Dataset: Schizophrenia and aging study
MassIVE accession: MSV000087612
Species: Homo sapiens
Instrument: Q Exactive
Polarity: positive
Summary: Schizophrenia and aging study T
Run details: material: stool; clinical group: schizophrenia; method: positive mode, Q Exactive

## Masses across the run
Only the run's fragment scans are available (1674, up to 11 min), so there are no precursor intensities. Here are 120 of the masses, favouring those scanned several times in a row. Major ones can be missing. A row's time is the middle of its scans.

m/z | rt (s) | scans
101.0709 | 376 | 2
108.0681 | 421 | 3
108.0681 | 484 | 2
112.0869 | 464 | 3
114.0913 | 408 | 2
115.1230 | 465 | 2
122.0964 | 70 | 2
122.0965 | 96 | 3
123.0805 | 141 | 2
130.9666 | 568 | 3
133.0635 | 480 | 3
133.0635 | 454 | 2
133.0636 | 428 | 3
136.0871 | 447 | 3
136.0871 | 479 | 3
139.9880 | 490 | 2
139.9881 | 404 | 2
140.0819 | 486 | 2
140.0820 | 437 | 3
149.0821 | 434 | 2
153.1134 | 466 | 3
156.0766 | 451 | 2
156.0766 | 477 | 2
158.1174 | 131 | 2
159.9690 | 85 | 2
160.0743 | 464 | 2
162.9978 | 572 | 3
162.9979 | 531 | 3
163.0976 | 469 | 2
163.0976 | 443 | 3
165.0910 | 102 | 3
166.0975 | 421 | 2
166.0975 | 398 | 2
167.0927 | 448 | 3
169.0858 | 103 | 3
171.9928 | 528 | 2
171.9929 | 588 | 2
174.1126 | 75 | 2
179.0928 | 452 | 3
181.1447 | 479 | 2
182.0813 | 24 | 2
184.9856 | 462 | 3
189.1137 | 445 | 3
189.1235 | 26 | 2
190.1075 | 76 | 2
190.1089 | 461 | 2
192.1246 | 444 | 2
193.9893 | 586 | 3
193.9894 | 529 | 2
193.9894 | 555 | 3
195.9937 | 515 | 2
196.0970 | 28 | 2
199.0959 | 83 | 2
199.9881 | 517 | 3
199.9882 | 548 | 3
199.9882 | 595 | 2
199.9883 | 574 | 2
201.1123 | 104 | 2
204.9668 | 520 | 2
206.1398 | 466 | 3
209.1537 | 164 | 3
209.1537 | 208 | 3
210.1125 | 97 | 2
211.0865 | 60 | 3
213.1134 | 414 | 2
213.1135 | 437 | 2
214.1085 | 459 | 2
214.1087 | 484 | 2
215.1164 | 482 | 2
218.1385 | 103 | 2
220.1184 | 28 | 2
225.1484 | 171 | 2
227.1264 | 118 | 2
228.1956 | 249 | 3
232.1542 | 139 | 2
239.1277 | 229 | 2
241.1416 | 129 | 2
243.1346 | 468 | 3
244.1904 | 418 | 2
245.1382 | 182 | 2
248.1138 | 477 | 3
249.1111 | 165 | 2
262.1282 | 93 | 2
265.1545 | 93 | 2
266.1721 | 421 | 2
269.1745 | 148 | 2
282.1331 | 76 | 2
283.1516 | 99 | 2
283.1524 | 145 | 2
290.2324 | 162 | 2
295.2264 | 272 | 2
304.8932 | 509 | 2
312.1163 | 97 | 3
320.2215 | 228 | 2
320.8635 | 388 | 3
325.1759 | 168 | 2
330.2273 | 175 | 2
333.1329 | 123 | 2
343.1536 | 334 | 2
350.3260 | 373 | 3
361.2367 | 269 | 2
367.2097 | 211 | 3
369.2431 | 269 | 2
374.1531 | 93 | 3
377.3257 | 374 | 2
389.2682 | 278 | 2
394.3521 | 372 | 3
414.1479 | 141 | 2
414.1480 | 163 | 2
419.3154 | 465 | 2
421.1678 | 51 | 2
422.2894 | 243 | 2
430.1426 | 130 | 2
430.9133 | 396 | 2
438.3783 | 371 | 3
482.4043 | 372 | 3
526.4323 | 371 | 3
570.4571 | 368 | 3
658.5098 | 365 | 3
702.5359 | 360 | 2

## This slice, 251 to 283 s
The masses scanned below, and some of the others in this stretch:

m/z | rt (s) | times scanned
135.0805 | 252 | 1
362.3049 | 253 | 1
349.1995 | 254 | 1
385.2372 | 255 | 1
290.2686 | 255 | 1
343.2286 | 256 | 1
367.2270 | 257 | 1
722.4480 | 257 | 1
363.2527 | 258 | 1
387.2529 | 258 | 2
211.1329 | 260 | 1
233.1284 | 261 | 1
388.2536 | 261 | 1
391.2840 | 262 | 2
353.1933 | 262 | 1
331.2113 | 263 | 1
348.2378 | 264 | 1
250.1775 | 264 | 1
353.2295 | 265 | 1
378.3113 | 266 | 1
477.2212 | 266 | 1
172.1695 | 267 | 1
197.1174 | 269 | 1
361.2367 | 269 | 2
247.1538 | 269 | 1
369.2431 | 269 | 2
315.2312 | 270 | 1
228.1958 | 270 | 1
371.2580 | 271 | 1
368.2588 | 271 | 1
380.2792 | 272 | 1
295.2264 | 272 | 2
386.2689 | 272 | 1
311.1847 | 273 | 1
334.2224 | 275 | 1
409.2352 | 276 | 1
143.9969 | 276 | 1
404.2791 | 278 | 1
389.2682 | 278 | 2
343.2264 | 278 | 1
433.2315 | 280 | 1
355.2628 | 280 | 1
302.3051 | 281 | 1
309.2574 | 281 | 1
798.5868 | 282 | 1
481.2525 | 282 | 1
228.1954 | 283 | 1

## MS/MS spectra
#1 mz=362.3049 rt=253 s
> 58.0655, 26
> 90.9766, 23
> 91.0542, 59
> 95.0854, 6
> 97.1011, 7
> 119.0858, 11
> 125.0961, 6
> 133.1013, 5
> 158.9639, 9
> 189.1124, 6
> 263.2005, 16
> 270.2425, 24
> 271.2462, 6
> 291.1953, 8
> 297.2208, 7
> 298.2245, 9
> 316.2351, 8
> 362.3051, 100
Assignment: C23H40NO2+; most likely C23H40NO2 as [M]+. No structure assigned.
Ranked candidates for C23H40NO2 [M]+:
  0.47 C[N+](C)(CCCCCCCCCCCCCC(=O)O)Cc1ccccc1
  0.53 none of these
Peak assignments:
  362.3051 C23H40NO2+ (precursor)
  270.2425 C16H32NO2+ (C7H8 lost)
  263.2005 C17H27O2+ (C6H13N lost)
  133.1013 C10H13+
  125.0961 C8H13O+
  119.0858 C9H11+
  97.1011 C7H13+
  95.0854 C7H11+
  91.0542 C7H7+
  58.0655 C3H8N+

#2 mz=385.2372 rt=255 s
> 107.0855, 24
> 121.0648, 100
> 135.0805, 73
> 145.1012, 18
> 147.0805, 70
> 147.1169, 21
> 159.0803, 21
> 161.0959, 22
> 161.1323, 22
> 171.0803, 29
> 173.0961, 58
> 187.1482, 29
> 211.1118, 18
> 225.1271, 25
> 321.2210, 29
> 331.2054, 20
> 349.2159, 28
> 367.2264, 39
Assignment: Level 3: related to the [M+H-H2O]+ ion of prednisolone, CC12C=CC(=O)C=C1CCC1C2C(O)CC2(C)C1CCC2(O)C(=O)CO, with +C3H6 (+42.0470 Da). Ion formula C24H33O4+. The link is tentative.
Peak assignments:
  367.2264 C24H31O3+ (H2O lost)
  349.2159 C24H29O2+ (2 H2O lost)
  331.2054 C24H27O+ (3 H2O lost)
  321.2210 C23H29O+ (CH2O2 + H2O lost)
  225.1271 C16H17O+
  211.1118 C15H15O+
  187.1482 C14H19+
  173.0961 C12H13O+
  171.0803 C12H11O+
  161.1323 C12H17+
  161.0959 C11H13O+
  159.0803 C11H11O+
  147.1169 C11H15+
  147.0805 C10H11O+
  145.1012 C11H13+
  135.0805 C9H11O+
  121.0648 C8H9O+
  107.0855 C8H11+

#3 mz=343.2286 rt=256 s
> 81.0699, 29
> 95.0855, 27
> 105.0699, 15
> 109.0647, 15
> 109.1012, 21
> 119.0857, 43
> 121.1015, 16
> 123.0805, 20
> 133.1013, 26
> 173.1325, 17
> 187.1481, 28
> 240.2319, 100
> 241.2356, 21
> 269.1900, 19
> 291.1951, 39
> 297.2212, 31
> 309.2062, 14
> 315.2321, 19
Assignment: Small ions: 173.1325 C13H17+, 133.1013 C10H13+, 123.0805 C8H11O+, 121.1015 C9H13+, 119.0857 C9H11+, 109.1012 C8H13+, 109.0647 C7H9O+, 105.0699 C8H9+, 95.0855 C7H11+, 81.0699 C6H9+. No formula scored well. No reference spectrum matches.

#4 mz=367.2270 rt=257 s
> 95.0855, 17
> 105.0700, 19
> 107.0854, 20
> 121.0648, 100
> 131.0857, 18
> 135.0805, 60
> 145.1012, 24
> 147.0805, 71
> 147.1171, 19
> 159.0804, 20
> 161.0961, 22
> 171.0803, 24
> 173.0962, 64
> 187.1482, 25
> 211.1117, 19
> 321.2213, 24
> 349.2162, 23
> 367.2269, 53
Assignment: Ion formula C24H31O3+; adduct and structure open. Likely class: Steroids and steroid derivatives.
Peak assignments:
  367.2269 C24H31O3+ (precursor)
  349.2162 C24H29O2+ (H2O lost)
  321.2213 C23H29O+ (CH2O2 lost)
  211.1117 C15H15O+
  187.1482 C14H19+
  173.0962 C12H13O+
  171.0803 C12H11O+
  161.0961 C11H13O+
  159.0804 C11H11O+
  147.1171 C11H15+
  147.0805 C10H11O+
  145.1012 C11H13+
  135.0805 C9H11O+
  131.0857 C10H11+
  121.0648 C8H9O+
  107.0854 C8H11+
  105.0700 C8H9+
  95.0855 C7H11+

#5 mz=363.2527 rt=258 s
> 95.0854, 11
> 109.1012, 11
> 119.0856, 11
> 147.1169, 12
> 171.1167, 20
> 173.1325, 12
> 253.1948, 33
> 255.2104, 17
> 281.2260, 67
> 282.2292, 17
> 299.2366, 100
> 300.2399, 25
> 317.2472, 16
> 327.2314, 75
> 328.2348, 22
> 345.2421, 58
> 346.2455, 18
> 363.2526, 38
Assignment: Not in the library, but it fragments like Hecogenin (CC1CCC2(OC1)OC1CC3C4CCC5CC(O)CCC5(C)C4CC(=O)C3(C)C1C2C) offset by -68.0626 = -C5H8. So [M+H]+ of C22H34O4. The formula is firmer than the structure.
Peak assignments:
  363.2526 C22H35O4+ (precursor)
  345.2421 C22H33O3+ (H2O lost)
  327.2314 C22H31O2+ (2 H2O lost)
  317.2472 C21H33O2+ (CH2O2 lost)
  299.2366 C21H31O+ (CH2O2 + H2O lost)
  281.2260 C21H29+
  173.1325 C13H17+
  171.1167 C13H15+
  147.1169 C11H15+
  119.0856 C9H11+
  109.1012 C8H13+
  95.0854 C7H11+

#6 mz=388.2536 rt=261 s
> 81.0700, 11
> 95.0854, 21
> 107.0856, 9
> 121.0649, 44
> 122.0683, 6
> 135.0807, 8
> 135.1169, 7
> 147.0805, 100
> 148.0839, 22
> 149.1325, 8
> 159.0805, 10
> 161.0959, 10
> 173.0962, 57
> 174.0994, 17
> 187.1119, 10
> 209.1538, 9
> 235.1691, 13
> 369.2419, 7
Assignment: Small ions: 149.1325 C11H17+, 135.1169 C10H15+, 135.0807 C9H11O+, 121.0649 C8H9O+, 107.0856 C8H11+, 95.0854 C7H11+, 81.0700 C6H9+. No formula scored well. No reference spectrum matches.

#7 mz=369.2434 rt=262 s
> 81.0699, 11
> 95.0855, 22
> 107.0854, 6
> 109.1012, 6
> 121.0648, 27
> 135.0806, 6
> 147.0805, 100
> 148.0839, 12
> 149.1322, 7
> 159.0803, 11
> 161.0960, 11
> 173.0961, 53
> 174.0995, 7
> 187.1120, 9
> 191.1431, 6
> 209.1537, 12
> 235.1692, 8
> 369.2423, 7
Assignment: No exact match. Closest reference: a known compound, CC(CCCO)C1CCC2C3C(O)CC4=CC(=O)C=CC4(C)C3CCC12C ([M+H-H2O]+ 355.2632), shifted by +13.9793 (+O -H2). That gives C24H33O3+. The link is tentative.
Peak assignments:
  369.2423 C24H33O3+ (precursor)
  191.1431 C13H19O+
  187.1120 C13H15O+
  173.0961 C12H13O+
  161.0960 C11H13O+
  159.0803 C11H11O+
  149.1322 C11H17+
  147.0805 C10H11O+
  135.0806 C9H11O+
  121.0648 C8H9O+
  109.1012 C8H13+
  107.0854 C8H11+
  95.0855 C7H11+

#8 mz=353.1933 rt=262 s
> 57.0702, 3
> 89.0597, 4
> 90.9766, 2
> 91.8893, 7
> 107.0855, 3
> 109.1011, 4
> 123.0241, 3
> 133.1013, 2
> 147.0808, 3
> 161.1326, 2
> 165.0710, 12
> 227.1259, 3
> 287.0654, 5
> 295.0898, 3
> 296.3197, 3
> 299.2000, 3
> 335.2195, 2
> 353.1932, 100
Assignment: Ion formula C17H30NaO6+; adduct and structure open. This ion alone may not settle the call.

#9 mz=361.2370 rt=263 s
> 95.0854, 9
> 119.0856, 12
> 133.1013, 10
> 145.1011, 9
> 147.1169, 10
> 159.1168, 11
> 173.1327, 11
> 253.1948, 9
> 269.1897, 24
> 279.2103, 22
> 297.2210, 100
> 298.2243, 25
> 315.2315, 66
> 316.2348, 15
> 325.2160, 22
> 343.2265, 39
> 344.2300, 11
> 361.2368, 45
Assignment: C22H33O4+; most likely C22H32O4 as [M+H]+. No structure assigned.
Ranked candidates for C22H32O4 [M+H]+:
  0.10 CC(C(=O)O)C1CCC2C3CCC4CC5CCC4(C)C3(O5)C(=O)CC12C
  0.03 CC(=O)C1(O)CCC2C3CC=C4CC(OC=O)CCC4(C)C3CCC21C
  0.03 CC(=O)C1(C(=O)O)CCC2C3CC=C4CC(O)CCC4(C)C3CCC21C
  0.84 none of these
Peak assignments:
  361.2368 C22H33O4+ (precursor)
  343.2265 C22H31O3+ (H2O lost)
  325.2160 C22H29O2+ (2 H2O lost)
  315.2315 C21H31O2+ (CH2O2 lost)
  297.2210 C21H29O+ (CH2O2 + H2O lost)
  279.2103 C21H27+
  269.1897 C19H25O+ (C3H8O3 lost)
  253.1948 C19H25+
  173.1327 C13H17+
  159.1168 C12H15+
  147.1169 C11H15+
  145.1011 C11H13+
  133.1013 C10H13+
  119.0856 C9H11+
  95.0854 C7H11+

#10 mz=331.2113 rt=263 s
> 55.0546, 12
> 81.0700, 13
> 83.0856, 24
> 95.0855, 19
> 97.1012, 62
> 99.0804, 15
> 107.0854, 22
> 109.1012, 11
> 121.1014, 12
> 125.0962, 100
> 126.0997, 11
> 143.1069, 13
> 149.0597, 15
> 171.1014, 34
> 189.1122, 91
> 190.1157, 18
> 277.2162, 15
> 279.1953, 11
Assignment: C17H31O6+; most likely C17H30O6 as [M+H]+. No structure assigned.
Ranked candidates for C17H30O6 [M+H]+:
  0.10 O=C(O)CCCCCCCOC(=O)CCCCCCCC(=O)O (in silico)
  0.90 none of these
Peak assignments:
  189.1122 C9H17O4+
  171.1014 C9H15O3+
  149.0597 C9H9O2+
  143.1069 C8H15O2+
  125.0962 C8H13O+
  121.1014 C9H13+
  109.1012 C8H13+
  107.0854 C8H11+
  99.0804 C6H11O+
  97.1012 C7H13+
  95.0855 C7H11+
  83.0856 C6H11+
  81.0700 C6H9+
  55.0546 C4H7+

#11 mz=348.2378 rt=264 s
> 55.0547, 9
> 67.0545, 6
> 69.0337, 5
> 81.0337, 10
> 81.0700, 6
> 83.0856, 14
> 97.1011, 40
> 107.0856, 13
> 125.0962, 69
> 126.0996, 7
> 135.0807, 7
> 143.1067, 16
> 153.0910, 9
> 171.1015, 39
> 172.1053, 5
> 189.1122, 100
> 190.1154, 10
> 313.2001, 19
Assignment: Comes out with scan 10, and together they fit one molecule, C17H30O6, as [M+H]+ there and [M+NH4]+ here. The ion is then C17H34NO6+.
Peak assignments:
  313.2001 C17H29O5+ (H2O + NH3 lost)
  189.1122 C9H17O4+
  171.1015 C9H15O3+
  153.0910 C9H13O2+
  143.1067 C8H15O2+
  135.0807 C9H11O+
  125.0962 C8H13O+
  107.0856 C8H11+
  97.1011 C7H13+
  83.0856 C6H11+
  81.0700 C6H9+
  81.0337 C5H5O+
  69.0337 C4H5O+
  67.0545 C5H7+
  55.0547 C4H7+

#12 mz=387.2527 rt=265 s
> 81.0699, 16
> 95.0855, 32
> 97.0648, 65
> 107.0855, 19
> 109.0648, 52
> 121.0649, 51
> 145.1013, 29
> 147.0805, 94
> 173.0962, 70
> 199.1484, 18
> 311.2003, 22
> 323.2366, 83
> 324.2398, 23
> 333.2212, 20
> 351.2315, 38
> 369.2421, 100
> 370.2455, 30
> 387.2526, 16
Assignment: C24H35O4+; most likely C24H34O4 as [M+H]+. No structure assigned.
Ranked candidates for C24H34O4 [M+H]+:
  0.18 7alpha-Hydroxy-3-oxochola-1,4-dien-24-oic Acid, CC(CCC(=O)O)C1CCC2C3C(O)CC4=CC(=O)C=CC4(C)C3CCC12C
  0.09 CC(CCC(=O)O)C1CCC2C3CC(O)C4=CC(=O)C=CC4(C)C3CCC12C
  0.05 12alpha-Hydroxy-3-oxochola-1,4-dien-24-oic Acid, CC(CCC(=O)O)C1CCC2C3CCC4=CC(=O)C=CC4(C)C3CC(O)C12C
  0.68 none of these
Peak assignments:
  387.2526 C24H35O4+ (precursor)
  369.2421 C24H33O3+ (H2O lost)
  351.2315 C24H31O2+ (2 H2O lost)
  333.2212 C24H29O+ (3 H2O lost)
  323.2366 C23H31O+ (CH2O2 + H2O lost)
  311.2003 C21H27O2+ (C3H8O2 lost)
  199.1484 C15H19+
  173.0962 C12H13O+
  147.0805 C10H11O+
  145.1013 C11H13+
  121.0649 C8H9O+
  109.0648 C7H9O+
  107.0855 C8H11+
  97.0648 C6H9O+
  95.0855 C7H11+
  81.0699 C6H9+

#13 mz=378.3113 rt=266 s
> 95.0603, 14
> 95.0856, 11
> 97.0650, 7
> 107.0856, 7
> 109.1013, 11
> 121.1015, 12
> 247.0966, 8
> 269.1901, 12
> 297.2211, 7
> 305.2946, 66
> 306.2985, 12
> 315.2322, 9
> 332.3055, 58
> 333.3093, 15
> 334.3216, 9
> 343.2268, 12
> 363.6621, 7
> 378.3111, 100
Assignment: Tentative composition C22H40N3O2+.
Peak assignments:
  378.3111 C22H40N3O2+ (precursor)
  334.3216 C21H40N3+ (CO2 lost)
  332.3055 C21H38N3+ (CH2O2 lost)
  305.2946 C20H37N2+ (C2H3NO2 lost)
  121.1015 C9H13+
  109.1013 C8H13+
  107.0856 C8H11+
  97.0650 C6H9O+
  95.0856 C7H11+
  95.0603 C5H7N2+

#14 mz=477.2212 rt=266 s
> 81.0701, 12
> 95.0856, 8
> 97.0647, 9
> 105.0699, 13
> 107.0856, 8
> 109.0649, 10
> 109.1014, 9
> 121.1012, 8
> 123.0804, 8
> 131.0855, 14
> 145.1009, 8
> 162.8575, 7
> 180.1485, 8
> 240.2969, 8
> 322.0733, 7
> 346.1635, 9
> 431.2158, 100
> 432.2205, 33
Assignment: Mass differences fit CH2O2 to 431.2158. Small ions: 145.1009 C11H13+, 131.0855 C10H11+, 123.0804 C8H11O+, 121.1012 C9H13+, 109.1014 C8H13+, 109.0649 C7H9O+, 107.0856 C8H11+, 105.0699 C8H9+, 97.0647 C6H9O+, 95.0856 C7H11+, 81.0701 C6H9+. No formula scored well. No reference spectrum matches.

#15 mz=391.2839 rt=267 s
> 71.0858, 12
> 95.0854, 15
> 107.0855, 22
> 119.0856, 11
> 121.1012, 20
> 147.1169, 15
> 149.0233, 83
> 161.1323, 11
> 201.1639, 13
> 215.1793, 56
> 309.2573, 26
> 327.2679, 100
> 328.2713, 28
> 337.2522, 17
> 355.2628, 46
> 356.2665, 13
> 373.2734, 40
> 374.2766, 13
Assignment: C24H39O4+; most likely C24H38O4 as [M+H]+. No structure assigned.
Ranked candidates for C24H38O4 [M+H]+:
  0.46 Apocholic acid, CC(CCC(=O)O)C1CCC2=C3CCC4CC(O)CCC4(C)C3CC(O)C21C
  0.07 7beta-Hydroxy-12-oxo-5beta-cholan-24-oic Acid, CC(CCC(=O)O)C1CCC2C3C(O)CC4CCCCC4(C)C3CC(=O)C12C
  0.05 CC(CC(O)C(=O)O)C1CCC2C3CCC4CCCCC4(C)C3CC(=O)C12C
  0.05 3beta-Hydroxy-11-oxo-5beta-cholan-24-oic Acid, CC(CCC(=O)O)C1CCC2C3CCC4CC(O)CCC4(C)C3C(=O)CC12C
  0.04 CCCC(C)C1C(=O)C(O)C2C3CCC4CCCCC4(C(=O)O)C3CCC12C
  0.33 none of these
Peak assignments:
  373.2734 C24H37O3+ (H2O lost)
  355.2628 C24H35O2+ (2 H2O lost)
  337.2522 C24H33O+ (3 H2O lost)
  327.2679 C23H35O+ (CH2O2 + H2O lost)
  309.2573 C23H33+
  215.1793 C16H23+
  201.1639 C15H21+
  161.1323 C12H17+
  149.0233 C8H5O3+
  147.1169 C11H15+
  121.1012 C9H13+
  119.0856 C9H11+
  107.0855 C8H11+
  95.0854 C7H11+
  71.0858 C5H11+

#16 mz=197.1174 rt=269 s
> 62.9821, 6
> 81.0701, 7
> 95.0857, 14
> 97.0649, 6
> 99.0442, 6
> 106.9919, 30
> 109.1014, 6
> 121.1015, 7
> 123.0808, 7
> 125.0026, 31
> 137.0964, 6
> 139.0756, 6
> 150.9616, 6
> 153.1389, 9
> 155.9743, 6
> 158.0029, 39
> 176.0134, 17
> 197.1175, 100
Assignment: Tentative composition C11H17O3+. This ion alone may not settle the call. Some main peaks are unassigned, so the spectrum may be mixed.

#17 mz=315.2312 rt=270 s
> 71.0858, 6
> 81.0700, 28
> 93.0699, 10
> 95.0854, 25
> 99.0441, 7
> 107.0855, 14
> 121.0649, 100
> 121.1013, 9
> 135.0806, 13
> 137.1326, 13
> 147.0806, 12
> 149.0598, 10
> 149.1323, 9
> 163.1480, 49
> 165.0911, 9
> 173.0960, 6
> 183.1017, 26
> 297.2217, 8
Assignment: C21H31O2+; most likely C21H30O2 as [M+H]+. No structure assigned.
Ranked candidates for C21H30O2 [M+H]+:
  0.11 CC(O)C1CCC2C3CCC4=CC(=O)C=CC4(C)C3CCC12C (in silico)
  0.06 CCC1(O)CCC2C3CCC4=CC(=O)C=CC4(C)C3CCC21C
  0.83 none of these
Peak assignments:
  297.2217 C21H29O+ (H2O lost)
  173.0960 C12H13O+
  165.0911 C10H13O2+
  163.1480 C12H19+
  149.1323 C11H17+
  149.0598 C9H9O2+
  147.0806 C10H11O+
  137.1326 C10H17+
  135.0806 C9H11O+
  121.1013 C9H13+
  121.0649 C8H9O+
  107.0855 C8H11+
  99.0441 C5H7O2+
  95.0854 C7H11+
  93.0699 C7H9+
  81.0700 C6H9+
  71.0858 C5H11+

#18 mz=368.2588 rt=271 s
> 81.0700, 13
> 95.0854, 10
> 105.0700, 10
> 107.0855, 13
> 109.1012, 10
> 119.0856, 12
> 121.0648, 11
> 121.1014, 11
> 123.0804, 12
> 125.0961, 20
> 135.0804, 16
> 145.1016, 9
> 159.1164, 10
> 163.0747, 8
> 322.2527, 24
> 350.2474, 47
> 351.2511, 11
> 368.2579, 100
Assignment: Tentative composition C24H34NO2+.
Peak assignments:
  368.2579 C24H34NO2+ (precursor)
  350.2474 C24H32NO+ (H2O lost)
  322.2527 C23H32N+ (CH2O2 lost)
  163.0747 C10H11O2+
  159.1164 C12H15+
  145.1016 C11H13+
  135.0804 C9H11O+
  125.0961 C8H13O+
  123.0804 C8H11O+
  121.1014 C9H13+
  121.0648 C8H9O+
  119.0856 C9H11+
  109.1012 C8H13+
  107.0855 C8H11+
  105.0700 C8H9+
  95.0854 C7H11+
  81.0700 C6H9+

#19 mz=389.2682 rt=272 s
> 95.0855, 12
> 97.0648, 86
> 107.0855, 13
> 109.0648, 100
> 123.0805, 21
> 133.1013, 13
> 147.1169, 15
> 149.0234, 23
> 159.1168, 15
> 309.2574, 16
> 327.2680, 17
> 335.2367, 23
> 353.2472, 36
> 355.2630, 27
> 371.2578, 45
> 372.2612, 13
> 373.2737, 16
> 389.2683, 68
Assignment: [M+H]+ of C24H36O4; a weak lead is 12beta-Hydroxy-3-oxochol-4-en-24-oic Acid, CC(CCC(=O)O)C1CCC2C3CCC4=CC(=O)CCC4(C)C3CC(O)C12C or something close to it. Likely class: Steroids and steroid derivatives.
Ranked candidates for C24H36O4 [M+H]+:
  0.31 12beta-Hydroxy-3-oxochol-4-en-24-oic Acid, CC(CCC(=O)O)C1CCC2C3CCC4=CC(=O)CCC4(C)C3CC(O)C12C
  0.08 7alpha-hydroxy-3-oxochol-4-en-24-oate, CC(CCC(=O)O)C1CCC2C3C(O)CC4=CC(=O)CCC4(C)C3CCC12C
  0.03 6beta-Hydroxy-3-oxochol-4-en-24-oic Acid, CC(CCC(=O)O)C1CCC2C3CC(O)C4=CC(=O)CCC4(C)C3CCC12C
  0.58 none of these
Peak assignments:
  389.2683 C24H37O4+ (precursor)
  371.2578 C24H35O3+ (H2O lost)
  353.2472 C24H33O2+ (2 H2O lost)
  335.2367 C24H31O+ (3 H2O lost)
  327.2680 C23H35O+ (CH2O3 lost)
  309.2574 C23H33+ (CH4O4 lost)
  159.1168 C12H15+
  149.0234 C8H5O3+
  147.1169 C11H15+
  133.1013 C10H13+
  123.0805 C8H11O+
  109.0648 C7H9O+
  107.0855 C8H11+
  97.0648 C6H9O+
  95.0855 C7H11+

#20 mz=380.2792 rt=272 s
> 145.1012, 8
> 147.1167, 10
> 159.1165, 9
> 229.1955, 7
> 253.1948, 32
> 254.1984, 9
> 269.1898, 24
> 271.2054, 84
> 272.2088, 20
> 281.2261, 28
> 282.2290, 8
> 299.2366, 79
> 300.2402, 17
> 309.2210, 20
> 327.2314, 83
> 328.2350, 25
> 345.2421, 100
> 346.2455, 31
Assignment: C22H38NO4+; most likely C22H34O4 as [M+NH4]+. No structure assigned.
Ranked candidates for C22H34O4 [M+NH4]+:
  0.17 CC(C(=O)O)C1CCC2C3CCC4CC(O)CCC4(C)C3C(=O)CC12C
  0.83 none of these
Peak assignments:
  345.2421 C22H33O3+ (H2O + NH3 lost)
  327.2314 C22H31O2+ (2 H2O + NH3 lost)
  309.2210 C22H29O+
  299.2366 C21H31O+
  281.2261 C21H29+
  271.2054 C19H27O+
  269.1898 C19H25O+
  253.1948 C19H25+
  229.1955 C17H25+
  159.1165 C12H15+
  147.1167 C11H15+
  145.1012 C11H13+

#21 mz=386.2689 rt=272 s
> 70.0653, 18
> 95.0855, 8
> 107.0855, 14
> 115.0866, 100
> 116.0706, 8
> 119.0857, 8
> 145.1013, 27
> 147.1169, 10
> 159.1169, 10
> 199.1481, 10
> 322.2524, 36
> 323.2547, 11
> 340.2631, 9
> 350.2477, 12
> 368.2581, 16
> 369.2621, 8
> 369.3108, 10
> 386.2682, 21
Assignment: Ion formula C24H36NO3+; adduct and structure open.
Ranked candidates for C24H35NO3 [M+H]+:
  0.08 CC1=CC2C=C(C)C(C)C3C(CC(C)C)NC(=O)C23C(=O)C=CC(O)CCC1
  0.03 CC1=CC2C=C(C)C(C)C3C(CC(C)C)NC(=O)C23C(=O)CCC(=O)CCC1
  0.89 none of these
Peak assignments:
  386.2682 C24H36NO3+ (precursor)
  368.2581 C24H34NO2+ (H2O lost)
  350.2477 C24H32NO+ (2 H2O lost)
  340.2631 C23H34NO+ (CH2O2 lost)
  322.2524 C23H32N+ (CH2O2 + H2O lost)
  199.1481 C15H19+
  159.1169 C12H15+
  147.1169 C11H15+
  145.1013 C11H13+
  119.0857 C9H11+
  116.0706 C5H10NO2+
  107.0855 C8H11+
  95.0855 C7H11+
  70.0653 C4H8N+

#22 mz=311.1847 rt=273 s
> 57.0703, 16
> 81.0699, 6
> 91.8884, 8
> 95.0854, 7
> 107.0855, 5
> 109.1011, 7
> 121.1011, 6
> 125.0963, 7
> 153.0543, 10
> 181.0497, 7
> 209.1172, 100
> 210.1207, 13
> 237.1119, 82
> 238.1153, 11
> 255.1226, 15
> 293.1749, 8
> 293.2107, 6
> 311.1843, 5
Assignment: Ion formula C17H27O5+; adduct and structure open.
Peak assignments:
  311.1843 C17H27O5+ (precursor)
  293.1749 C17H25O4+ (H2O lost)
  255.1226 C13H19O5+ (C4H8 lost)
  237.1119 C13H17O4+ (C4H10O lost)
  209.1172 C12H17O3+
  181.0497 C9H9O4+
  153.0543 C8H9O3+
  125.0963 C8H13O+
  121.1011 C9H13+
  109.1011 C8H13+
  107.0855 C8H11+
  95.0854 C7H11+
  81.0699 C6H9+
  57.0703 C4H9+

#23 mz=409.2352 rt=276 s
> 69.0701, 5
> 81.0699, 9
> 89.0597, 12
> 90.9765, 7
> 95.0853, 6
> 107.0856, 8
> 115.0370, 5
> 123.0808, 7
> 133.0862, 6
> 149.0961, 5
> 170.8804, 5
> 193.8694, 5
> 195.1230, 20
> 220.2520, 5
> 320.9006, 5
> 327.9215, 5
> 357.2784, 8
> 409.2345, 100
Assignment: Ion formula C24H34NaO4+; adduct and structure open. This ion alone may not settle the call.

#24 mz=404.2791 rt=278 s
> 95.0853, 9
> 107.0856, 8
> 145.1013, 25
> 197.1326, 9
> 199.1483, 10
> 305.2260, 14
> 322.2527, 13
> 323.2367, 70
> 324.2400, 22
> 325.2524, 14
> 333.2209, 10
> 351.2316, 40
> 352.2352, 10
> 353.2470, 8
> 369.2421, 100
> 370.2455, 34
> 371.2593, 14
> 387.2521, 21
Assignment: Ion formula C24H38NO4+; adduct and structure open. Likely class: Steroids and steroid derivatives.
Peak assignments:
  387.2521 C24H35O4+ (NH3 lost)
  369.2421 C24H33O3+ (H2O + NH3 lost)
  351.2316 C24H31O2+ (2 H2O + NH3 lost)
  333.2209 C24H29O+
  325.2524 C23H33O+ (CH5NO3 lost)
  323.2367 C23H31O+
  322.2527 C23H32N+
  305.2260 C23H29+
  199.1483 C15H19+
  197.1326 C15H17+
  145.1013 C11H13+
  107.0856 C8H11+
  95.0853 C7H11+

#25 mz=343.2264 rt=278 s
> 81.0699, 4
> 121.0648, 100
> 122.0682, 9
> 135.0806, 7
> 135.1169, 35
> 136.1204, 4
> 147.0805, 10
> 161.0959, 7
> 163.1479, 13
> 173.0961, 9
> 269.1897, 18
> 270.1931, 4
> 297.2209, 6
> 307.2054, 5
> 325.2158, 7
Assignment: C22H31O3+; most likely C22H30O3 as [M+H]+. No structure assigned. Likely class: Steroids and steroid derivatives.
Ranked candidates for C22H30O3 [M+H]+:
  0.34 3-oxo-23,24-bisnorchola-1,4-dien-22-oate, CC(C(=O)O)C1CCC2C3CCC4=CC(=O)C=CC4(C)C3CCC12C
  0.66 none of these
Peak assignments:
  325.2158 C22H29O2+ (H2O lost)
  307.2054 C22H27O+ (2 H2O lost)
  297.2209 C21H29O+ (CH2O2 lost)
  269.1897 C19H25O+ (C3H6O2 lost)
  173.0961 C12H13O+
  163.1479 C12H19+
  161.0959 C11H13O+
  147.0805 C10H11O+
  135.1169 C10H15+
  135.0806 C9H11O+
  121.0648 C8H9O+
  81.0699 C6H9+

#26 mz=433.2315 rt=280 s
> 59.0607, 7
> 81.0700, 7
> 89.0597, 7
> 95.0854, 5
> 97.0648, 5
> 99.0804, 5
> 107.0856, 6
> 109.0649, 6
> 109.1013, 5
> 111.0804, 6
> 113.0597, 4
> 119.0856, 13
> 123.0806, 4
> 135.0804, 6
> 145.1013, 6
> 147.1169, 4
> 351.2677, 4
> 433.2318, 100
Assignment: Comes out with scan 19, and together they fit one molecule, C24H36O4, as [M+H]+ there and [M+2Na-H]+ here. Going by this scan only: Small ions: 147.1169 C11H15+, 145.1013 C11H13+, 135.0804 C9H11O+, 123.0806 C8H11O+, 119.0856 C9H11+, 113.0597 C6H9O2+, 111.0804 C7H11O+, 109.1013 C8H13+, 109.0649 C7H9O+, 107.0856 C8H11+, 99.0804 C6H11O+, 97.0648 C6H9O+, 95.0854 C7H11+, 89.0597 C4H9O2+, 81.0700 C6H9+, 59.0607 C2H7N2+. Often a marker: 89.0597 (polyethylene glycol unit); isomers are possible. No formula scored well. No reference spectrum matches.

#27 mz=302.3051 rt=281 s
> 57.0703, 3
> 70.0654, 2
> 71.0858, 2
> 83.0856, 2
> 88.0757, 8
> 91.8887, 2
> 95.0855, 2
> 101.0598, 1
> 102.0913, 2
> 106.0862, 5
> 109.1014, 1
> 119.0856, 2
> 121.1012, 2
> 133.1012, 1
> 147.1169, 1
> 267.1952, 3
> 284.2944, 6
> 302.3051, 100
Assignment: Ion formula C18H40NO2+; adduct and structure open.
Peak assignments:
  302.3051 C18H40NO2+ (precursor)
  284.2944 C18H38NO+ (H2O lost)
  121.1012 C9H13+
  109.1014 C8H13+
  101.0598 C5H9O2+
  95.0855 C7H11+
  83.0856 C6H11+
  71.0858 C5H11+
  57.0703 C4H9+

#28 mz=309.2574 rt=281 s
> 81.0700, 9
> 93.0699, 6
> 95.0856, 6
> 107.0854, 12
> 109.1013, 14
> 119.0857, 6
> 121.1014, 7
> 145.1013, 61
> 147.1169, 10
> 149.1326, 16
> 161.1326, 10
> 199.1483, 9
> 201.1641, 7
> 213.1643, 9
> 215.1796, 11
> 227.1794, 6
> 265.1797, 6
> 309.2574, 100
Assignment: Ion formula C23H33+; adduct and structure open.
Peak assignments:
  309.2574 C23H33+ (precursor)
  227.1794 C17H23+ (C6H10 lost)
  215.1796 C16H23+ (C7H10 lost)
  213.1643 C16H21+ (C7H12 lost)
  201.1641 C15H21+
  199.1483 C15H19+
  161.1326 C12H17+
  149.1326 C11H17+
  147.1169 C11H15+
  145.1013 C11H13+
  121.1014 C9H13+
  119.0857 C9H11+
  109.1013 C8H13+
  107.0854 C8H11+
  95.0856 C7H11+
  93.0699 C7H9+
  81.0700 C6H9+

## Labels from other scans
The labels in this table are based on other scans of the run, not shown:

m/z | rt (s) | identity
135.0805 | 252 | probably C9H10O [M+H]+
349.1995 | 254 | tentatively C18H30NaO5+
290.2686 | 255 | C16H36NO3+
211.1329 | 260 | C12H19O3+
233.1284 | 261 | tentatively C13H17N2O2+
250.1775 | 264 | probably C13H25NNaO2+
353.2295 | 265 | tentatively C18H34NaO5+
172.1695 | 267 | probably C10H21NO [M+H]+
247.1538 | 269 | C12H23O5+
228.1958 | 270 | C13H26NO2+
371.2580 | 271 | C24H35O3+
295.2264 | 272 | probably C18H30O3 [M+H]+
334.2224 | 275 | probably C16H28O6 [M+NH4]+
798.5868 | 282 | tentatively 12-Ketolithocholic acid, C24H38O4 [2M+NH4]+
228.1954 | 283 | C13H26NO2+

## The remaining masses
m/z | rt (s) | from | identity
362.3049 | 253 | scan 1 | probably C23H40NO2 [M]+
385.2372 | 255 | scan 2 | C24H33O4+
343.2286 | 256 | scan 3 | unknown
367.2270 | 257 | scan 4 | C24H31O3+
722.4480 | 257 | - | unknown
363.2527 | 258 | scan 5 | probably C22H34O4 [M+H]+
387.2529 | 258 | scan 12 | probably C24H34O4 [M+H]+
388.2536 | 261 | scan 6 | unknown
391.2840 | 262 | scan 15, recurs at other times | probably C24H38O4 [M+H]+ (perhaps background, or a peak's tail)
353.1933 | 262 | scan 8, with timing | probably [M+Na]+ of the molecule that gives 331.2113 (C17H30O6)
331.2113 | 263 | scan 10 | probably C17H30O6 [M+H]+
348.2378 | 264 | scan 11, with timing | probably [M+NH4]+ of the molecule that gives 331.2113 (C17H30O6)
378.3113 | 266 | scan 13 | tentatively C22H40N3O2+
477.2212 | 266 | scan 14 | unknown
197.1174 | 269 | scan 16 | tentatively C11H17O3+ (the spectrum may be mixed)
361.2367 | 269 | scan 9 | probably C22H32O4 [M+H]+
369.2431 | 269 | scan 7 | C24H33O3+
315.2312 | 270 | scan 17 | probably C21H30O2 [M+H]+
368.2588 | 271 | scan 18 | tentatively C24H34NO2+
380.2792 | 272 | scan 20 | probably C22H34O4 [M+NH4]+
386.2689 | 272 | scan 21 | C24H36NO3+
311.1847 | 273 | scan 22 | C17H27O5+
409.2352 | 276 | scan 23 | probably C24H34NaO4+
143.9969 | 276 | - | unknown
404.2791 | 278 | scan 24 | C24H38NO4+
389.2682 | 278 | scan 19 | tentatively 12beta-Hydroxy-3-oxochol-4-en-24-oic Acid or an isomer, C24H36O4 [M+H]+
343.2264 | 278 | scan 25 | probably C22H30O3 [M+H]+
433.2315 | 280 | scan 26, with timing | probably [M+2Na-H]+ of the molecule that gives 389.2682 (tentatively 12beta-Hydroxy-3-oxochol-4-en-24-oic Acid or an isomer)
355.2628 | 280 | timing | probably [M+H-2H2O]+ of the molecule that gives 798.5868 (tentatively 12-Ketolithocholic acid)
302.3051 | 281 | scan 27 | C18H40NO2+
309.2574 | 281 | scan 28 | C23H33+
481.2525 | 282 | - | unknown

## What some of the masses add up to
- At 263 s, 3 masses probably come from one molecule, C17H30O6: 331.2113 [M+H]+, 353.1933 [M+Na]+ and 348.2378 [M+NH4]+.
- At 278 s, 2 masses probably come from one molecule, tentatively 12beta-Hydroxy-3-oxochol-4-en-24-oic Acid or an isomer (C24H36O4): 389.2682 [M+H]+ and 433.2315 [M+2Na-H]+.
- At 282 s, 2 masses probably come from one molecule, tentatively 12-Ketolithocholic acid (C24H38O4): 798.5868 [2M+NH4]+ and 355.2628 [M+H-2H2O]+.